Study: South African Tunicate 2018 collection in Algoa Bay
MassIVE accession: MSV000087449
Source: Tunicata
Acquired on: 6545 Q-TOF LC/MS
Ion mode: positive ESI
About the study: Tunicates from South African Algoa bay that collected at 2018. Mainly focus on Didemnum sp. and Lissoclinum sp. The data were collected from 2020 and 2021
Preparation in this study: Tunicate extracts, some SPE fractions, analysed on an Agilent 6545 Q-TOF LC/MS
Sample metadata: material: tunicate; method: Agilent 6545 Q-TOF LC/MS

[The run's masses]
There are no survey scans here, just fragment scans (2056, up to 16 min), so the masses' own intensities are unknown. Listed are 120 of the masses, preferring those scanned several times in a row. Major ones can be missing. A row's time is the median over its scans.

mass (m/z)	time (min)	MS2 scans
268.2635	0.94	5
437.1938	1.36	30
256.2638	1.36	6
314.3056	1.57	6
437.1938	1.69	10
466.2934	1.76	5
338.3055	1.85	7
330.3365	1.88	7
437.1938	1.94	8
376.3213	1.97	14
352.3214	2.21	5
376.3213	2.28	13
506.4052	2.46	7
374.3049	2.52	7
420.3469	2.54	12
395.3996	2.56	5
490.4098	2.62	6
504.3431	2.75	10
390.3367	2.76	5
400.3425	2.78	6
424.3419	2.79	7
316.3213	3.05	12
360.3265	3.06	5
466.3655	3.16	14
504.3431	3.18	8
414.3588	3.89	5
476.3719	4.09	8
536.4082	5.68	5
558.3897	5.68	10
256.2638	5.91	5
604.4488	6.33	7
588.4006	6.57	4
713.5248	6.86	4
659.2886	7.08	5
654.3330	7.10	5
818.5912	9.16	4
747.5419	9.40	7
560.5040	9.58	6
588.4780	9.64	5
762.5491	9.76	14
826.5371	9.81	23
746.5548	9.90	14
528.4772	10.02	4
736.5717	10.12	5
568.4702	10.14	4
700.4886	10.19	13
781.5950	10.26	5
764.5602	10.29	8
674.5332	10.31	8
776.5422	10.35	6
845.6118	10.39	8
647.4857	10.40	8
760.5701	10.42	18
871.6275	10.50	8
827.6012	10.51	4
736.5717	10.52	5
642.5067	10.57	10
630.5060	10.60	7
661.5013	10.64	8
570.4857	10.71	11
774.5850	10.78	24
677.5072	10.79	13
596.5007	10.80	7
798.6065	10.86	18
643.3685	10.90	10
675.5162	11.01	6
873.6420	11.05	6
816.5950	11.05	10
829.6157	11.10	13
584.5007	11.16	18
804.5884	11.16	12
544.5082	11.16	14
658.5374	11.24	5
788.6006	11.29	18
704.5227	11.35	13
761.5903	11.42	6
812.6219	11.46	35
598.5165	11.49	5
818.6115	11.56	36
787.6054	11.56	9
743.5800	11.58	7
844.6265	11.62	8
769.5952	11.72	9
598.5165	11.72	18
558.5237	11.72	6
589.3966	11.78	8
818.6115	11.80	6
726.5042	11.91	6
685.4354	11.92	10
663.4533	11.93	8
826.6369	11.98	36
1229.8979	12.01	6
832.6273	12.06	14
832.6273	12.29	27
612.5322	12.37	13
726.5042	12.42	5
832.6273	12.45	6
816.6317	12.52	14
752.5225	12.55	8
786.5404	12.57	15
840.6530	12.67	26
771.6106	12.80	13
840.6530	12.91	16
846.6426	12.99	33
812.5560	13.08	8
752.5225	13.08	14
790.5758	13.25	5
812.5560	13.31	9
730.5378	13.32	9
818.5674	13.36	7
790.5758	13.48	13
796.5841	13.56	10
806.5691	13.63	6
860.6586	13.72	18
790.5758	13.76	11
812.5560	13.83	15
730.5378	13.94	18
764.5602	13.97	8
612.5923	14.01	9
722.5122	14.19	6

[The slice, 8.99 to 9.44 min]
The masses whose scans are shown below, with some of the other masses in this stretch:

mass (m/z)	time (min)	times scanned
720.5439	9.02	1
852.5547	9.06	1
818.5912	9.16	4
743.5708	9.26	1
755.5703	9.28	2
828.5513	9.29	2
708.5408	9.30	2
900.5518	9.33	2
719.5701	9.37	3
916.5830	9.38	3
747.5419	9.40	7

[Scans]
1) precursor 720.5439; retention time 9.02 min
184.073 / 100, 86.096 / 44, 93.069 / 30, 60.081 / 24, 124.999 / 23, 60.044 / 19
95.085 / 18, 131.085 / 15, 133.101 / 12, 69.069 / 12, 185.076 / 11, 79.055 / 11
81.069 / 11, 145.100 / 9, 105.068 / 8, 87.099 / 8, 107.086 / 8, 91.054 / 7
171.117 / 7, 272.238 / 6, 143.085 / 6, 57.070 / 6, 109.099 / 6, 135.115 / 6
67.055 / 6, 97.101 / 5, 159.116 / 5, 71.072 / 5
By mass alone: 171.117 C13H15+, 159.116 C12H15+, 145.100 C11H13+, 143.085 C11H11+, 133.101 C10H13+, 131.085 C10H11+, 107.086 C8H11+, 97.101 C7H13+, 95.085 C7H11+, 93.069 C7H9+, 91.054 C7H7+, 86.096 C5H12N+, 81.069 C6H9+, 79.055 C6H7+, 69.069 C5H9+, 67.055 C5H7+, 60.081 C3H10N+, 60.044 C2H6NO+, 57.070 C4H9+. No formula scored well. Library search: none.

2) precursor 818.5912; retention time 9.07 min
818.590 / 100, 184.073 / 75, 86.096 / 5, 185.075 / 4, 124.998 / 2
Probably PC 36:2;O2, C44H84NO10P, as [M+H]+. Confidence 0.82.
Peak assignments:
- 818.590: precursor
- 86.096: C5H12N+

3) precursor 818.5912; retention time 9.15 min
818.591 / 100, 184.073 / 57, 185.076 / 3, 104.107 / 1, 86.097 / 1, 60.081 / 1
Probably PC 36:2;O2, C44H84NO10P, as [M+H]+. Confidence 0.81.

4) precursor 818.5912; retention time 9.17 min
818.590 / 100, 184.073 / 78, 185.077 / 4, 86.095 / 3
Probably PC 36:2;O2, C44H84NO10P, as [M+H]+. Confidence 0.81.

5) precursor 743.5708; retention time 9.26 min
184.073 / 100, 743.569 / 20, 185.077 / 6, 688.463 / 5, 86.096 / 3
Ion formula probably C41H80N2O7P+. This ion alone may not settle the call. Confidence 0.52.

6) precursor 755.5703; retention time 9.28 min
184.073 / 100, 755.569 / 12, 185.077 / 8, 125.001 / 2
Tentatively the lipid PC O-34:5 (C42H76NO7P, [M+NH4]+). This ion alone may not settle the call. Confidence 0.67.

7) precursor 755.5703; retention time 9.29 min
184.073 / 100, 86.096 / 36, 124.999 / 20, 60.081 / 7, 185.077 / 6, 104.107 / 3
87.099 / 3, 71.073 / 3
Tentatively the lipid PC O-34:5 (C42H76NO7P, [M+NH4]+). This ion alone may not settle the call. Confidence 0.65.
Peak assignments:
- 124.999: C2H6O4P+
- 86.096: C5H12N+
- 60.081: C3H10N+

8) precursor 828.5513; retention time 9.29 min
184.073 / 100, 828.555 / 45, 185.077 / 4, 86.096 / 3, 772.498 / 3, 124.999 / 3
PC 40:9, C48H78NO8P, [M+H]+; phosphatidylcholine by its class-specific fragments.

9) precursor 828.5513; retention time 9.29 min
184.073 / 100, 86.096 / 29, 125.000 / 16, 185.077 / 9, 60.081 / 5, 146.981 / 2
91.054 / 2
Probably PC 40:9, C48H78NO8P, as [M+H]+. Confidence 0.87.
Peak assignments:
- 125.000: C2H6O4P+
- 86.096: C5H12N+
- 60.081: C3H10N+

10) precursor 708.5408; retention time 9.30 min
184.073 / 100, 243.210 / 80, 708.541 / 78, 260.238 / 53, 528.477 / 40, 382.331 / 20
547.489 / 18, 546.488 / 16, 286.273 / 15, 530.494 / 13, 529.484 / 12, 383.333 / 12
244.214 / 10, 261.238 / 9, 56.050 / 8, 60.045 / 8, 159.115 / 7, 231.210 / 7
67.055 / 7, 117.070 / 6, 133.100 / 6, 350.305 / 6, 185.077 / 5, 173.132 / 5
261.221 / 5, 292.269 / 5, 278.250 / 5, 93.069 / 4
Losses from the precursor: C6H10O5 to 546.488, C6H12O6 to 528.477. Formula candidates: C41H74NO8+ 0.85. The first would be C41H73NO8 as [M+H]+. Under C41H74NO8+: assigned ions: 547.489 C32H67O6+, 546.488 C35H64NO3+, 530.494 C35H64NO2+, 528.477 C35H62NO2+, 382.331 C23H44NO3+, 350.305 C22H40NO2+, 286.273 C17H36NO2+, 261.221 C18H29O+, 260.238 C18H30N+, 243.210 C18H27+, 231.210 C17H27+, 173.132 C13H17+, 159.115 C12H15+, 133.100 C10H13+, 117.070 C9H9+, 93.069 C7H9+, 60.045 C2H6NO+, 56.050 C3H6N+. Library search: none.

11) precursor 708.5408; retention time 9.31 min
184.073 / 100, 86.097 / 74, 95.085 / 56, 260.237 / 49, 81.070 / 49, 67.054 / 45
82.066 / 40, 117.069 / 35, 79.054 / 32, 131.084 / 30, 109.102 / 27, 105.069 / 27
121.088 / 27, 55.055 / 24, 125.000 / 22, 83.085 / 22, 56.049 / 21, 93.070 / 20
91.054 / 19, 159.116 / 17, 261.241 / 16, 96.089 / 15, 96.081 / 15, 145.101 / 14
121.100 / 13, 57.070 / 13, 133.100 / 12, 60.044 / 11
By mass alone: 159.116 C12H15+, 145.101 C11H13+, 133.100 C10H13+, 131.084 C10H11+, 117.069 C9H9+, 105.069 C8H9+, 96.081 C6H10N+, 95.085 C7H11+, 93.070 C7H9+, 91.054 C7H7+, 86.097 C5H12N+, 83.085 C6H11+, 82.066 C5H8N+, 81.070 C6H9+, 79.054 C6H7+, 67.054 C5H7+, 60.044 C2H6NO+, 57.070 C4H9+, 56.049 C3H6N+. Commonly read as 91.054 (benzyl or tropylium), though other structures fit. No formula scored well. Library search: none.

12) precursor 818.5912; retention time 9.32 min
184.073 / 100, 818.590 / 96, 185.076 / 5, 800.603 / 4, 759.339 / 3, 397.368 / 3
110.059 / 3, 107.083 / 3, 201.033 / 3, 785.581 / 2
Probably PC 36:2;O2, C44H84NO10P, as [M+H]+. Confidence 0.79.

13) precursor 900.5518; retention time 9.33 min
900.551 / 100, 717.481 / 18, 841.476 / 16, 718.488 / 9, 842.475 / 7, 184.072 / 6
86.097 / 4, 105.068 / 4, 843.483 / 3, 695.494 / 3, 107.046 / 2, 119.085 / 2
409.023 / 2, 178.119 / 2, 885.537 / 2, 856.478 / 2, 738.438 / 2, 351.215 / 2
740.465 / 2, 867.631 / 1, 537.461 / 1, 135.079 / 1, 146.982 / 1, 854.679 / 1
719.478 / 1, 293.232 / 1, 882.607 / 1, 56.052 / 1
Probably PC 44:12, C52H80NO8P, as [M+Na]+. Confidence 0.80.
Peak assignments:
- 900.551: precursor
- 842.475: C48H70NNaO8P+
- 841.476: C49H71NaO8P+
- 738.438: C45H64NaO5P+•
- 351.215: C20H31O5+
- 293.232: C15H33O5+
- 146.982: C2H5NaO4P+
- 135.079: C9H11O+
- 119.085: C9H11+
- 107.046: C5H8NaO+

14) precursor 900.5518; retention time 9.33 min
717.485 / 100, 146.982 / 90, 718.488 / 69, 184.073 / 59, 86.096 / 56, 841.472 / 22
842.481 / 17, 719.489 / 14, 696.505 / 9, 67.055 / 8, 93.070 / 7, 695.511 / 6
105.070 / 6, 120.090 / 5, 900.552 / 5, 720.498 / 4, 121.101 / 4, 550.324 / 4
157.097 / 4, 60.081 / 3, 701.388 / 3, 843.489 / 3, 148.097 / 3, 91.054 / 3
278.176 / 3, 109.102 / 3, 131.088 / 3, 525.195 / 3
Probably PC 44:12, C52H80NO8P, as [M+Na]+. Confidence 0.82.
Peak assignments:
- 900.552: precursor
- 842.481: C49H72NaO8P+•
- 841.472: C49H71NaO8P+
- 720.498: C48H66NO4+
- 696.505: C41H72NNaO4P+
- 146.982: C2H5NaO4P+
- 105.070: C8H9+
- 93.070: C7H9+
- 86.096: C5H12N+

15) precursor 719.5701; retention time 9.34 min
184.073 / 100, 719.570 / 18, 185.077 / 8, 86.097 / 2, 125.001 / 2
C39H80N2O7P+; most likely C39H79N2O7P as [M+H]+. No structure assigned. Confidence 0.91.

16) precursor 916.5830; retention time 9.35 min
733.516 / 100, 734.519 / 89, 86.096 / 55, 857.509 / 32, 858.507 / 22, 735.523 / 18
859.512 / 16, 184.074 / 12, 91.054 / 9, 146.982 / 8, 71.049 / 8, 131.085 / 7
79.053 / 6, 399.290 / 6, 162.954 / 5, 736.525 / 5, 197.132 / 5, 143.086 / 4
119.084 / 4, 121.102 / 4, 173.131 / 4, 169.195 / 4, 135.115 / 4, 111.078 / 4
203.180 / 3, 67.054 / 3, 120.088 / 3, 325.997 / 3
C53H84NNaO8P+; most likely C53H84NO8P as [M+Na]+. No structure assigned. Confidence 0.84.
Peak assignments:
- 859.512: C49H75NNaO8P+•
- 857.509: C50H75NaO8P+
- 197.132: C15H17+
- 173.131: C13H17+
- 146.982: C2H5NaO4P+
- 131.085: C10H11+
- 119.084: C9H11+
- 91.054: C7H7+
- 86.096: C5H12N+
- 79.053: C6H7+
- 71.049: C4H7O+

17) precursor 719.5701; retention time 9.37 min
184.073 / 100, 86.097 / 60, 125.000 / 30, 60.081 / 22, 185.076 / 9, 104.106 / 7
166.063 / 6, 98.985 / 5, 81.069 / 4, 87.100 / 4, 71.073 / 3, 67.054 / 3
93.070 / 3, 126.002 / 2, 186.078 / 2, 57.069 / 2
C39H80N2O7P+; most likely C39H79N2O7P as [M+H]+. No structure assigned. Confidence 0.85.
Peak assignments:
- 166.063: C5H13NO3P+
- 125.000: C2H6O4P+
- 98.985: H4O4P+
- 86.097: C5H12N+
- 81.069: C6H9+
- 60.081: C3H10N+

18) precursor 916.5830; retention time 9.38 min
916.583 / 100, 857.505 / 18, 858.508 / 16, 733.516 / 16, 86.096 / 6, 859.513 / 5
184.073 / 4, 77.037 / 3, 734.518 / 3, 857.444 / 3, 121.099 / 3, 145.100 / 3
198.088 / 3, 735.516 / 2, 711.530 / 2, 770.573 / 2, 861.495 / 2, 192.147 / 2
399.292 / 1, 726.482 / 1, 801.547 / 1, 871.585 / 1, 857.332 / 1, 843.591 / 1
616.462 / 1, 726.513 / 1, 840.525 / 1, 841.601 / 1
C53H84NNaO8P+; most likely C53H84NO8P as [M+Na]+. No structure assigned. Confidence 0.84.
Peak assignments:
- 916.583: precursor
- 857.505: C50H75NaO8P+
- 86.096: C5H12N+

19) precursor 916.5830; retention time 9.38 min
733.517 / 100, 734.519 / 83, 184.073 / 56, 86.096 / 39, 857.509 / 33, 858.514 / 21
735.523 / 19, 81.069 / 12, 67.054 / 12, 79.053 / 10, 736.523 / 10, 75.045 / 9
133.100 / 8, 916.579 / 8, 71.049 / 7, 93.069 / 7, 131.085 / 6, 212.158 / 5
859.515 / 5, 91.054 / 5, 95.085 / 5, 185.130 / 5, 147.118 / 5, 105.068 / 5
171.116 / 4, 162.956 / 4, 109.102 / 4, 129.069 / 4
C53H84NNaO8P+; most likely C53H84NO8P as [M+Na]+. No structure assigned. A better scan would help confirm this. Confidence 0.82.
Peak assignments:
- 916.579: precursor
- 858.514: C50H76NaO8P+•
- 857.509: C50H75NaO8P+
- 171.116: C13H15+
- 133.100: C10H13+
- 131.085: C10H11+
- 95.085: C7H11+
- 93.069: C7H9+
- 91.054: C7H7+
- 86.096: C5H12N+
- 81.069: C6H9+
- 79.053: C6H7+
- 75.045: C3H7O2+
- 71.049: C4H7O+
- 67.054: C5H7+

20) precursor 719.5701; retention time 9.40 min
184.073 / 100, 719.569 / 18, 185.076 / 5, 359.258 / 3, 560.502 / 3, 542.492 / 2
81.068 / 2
C39H80N2O7P+; most likely C39H79N2O7P as [M+H]+. No structure assigned. Confidence 0.89.

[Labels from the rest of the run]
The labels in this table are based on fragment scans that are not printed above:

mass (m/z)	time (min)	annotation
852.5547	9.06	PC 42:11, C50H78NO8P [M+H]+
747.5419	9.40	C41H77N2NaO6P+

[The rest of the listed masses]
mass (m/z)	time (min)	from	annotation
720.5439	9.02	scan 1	unlabelled
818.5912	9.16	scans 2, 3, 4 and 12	likely PC 36:2;O2, C44H84NO10P [M+H]+
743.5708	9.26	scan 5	tentatively C41H80N2O7P+
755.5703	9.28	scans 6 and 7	tentatively PC O-34:5, C42H76NO7P [M+NH4]+
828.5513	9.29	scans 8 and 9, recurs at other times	PC 40:9, C48H78NO8P [M+H]+ (perhaps background, or a peak's tail)
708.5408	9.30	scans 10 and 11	unlabelled
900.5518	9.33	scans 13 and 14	likely PC 44:12, C52H80NO8P [M+Na]+
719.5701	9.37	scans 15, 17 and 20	probably C39H79N2O7P [M+H]+
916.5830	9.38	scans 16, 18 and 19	probably C53H84NO8P [M+Na]+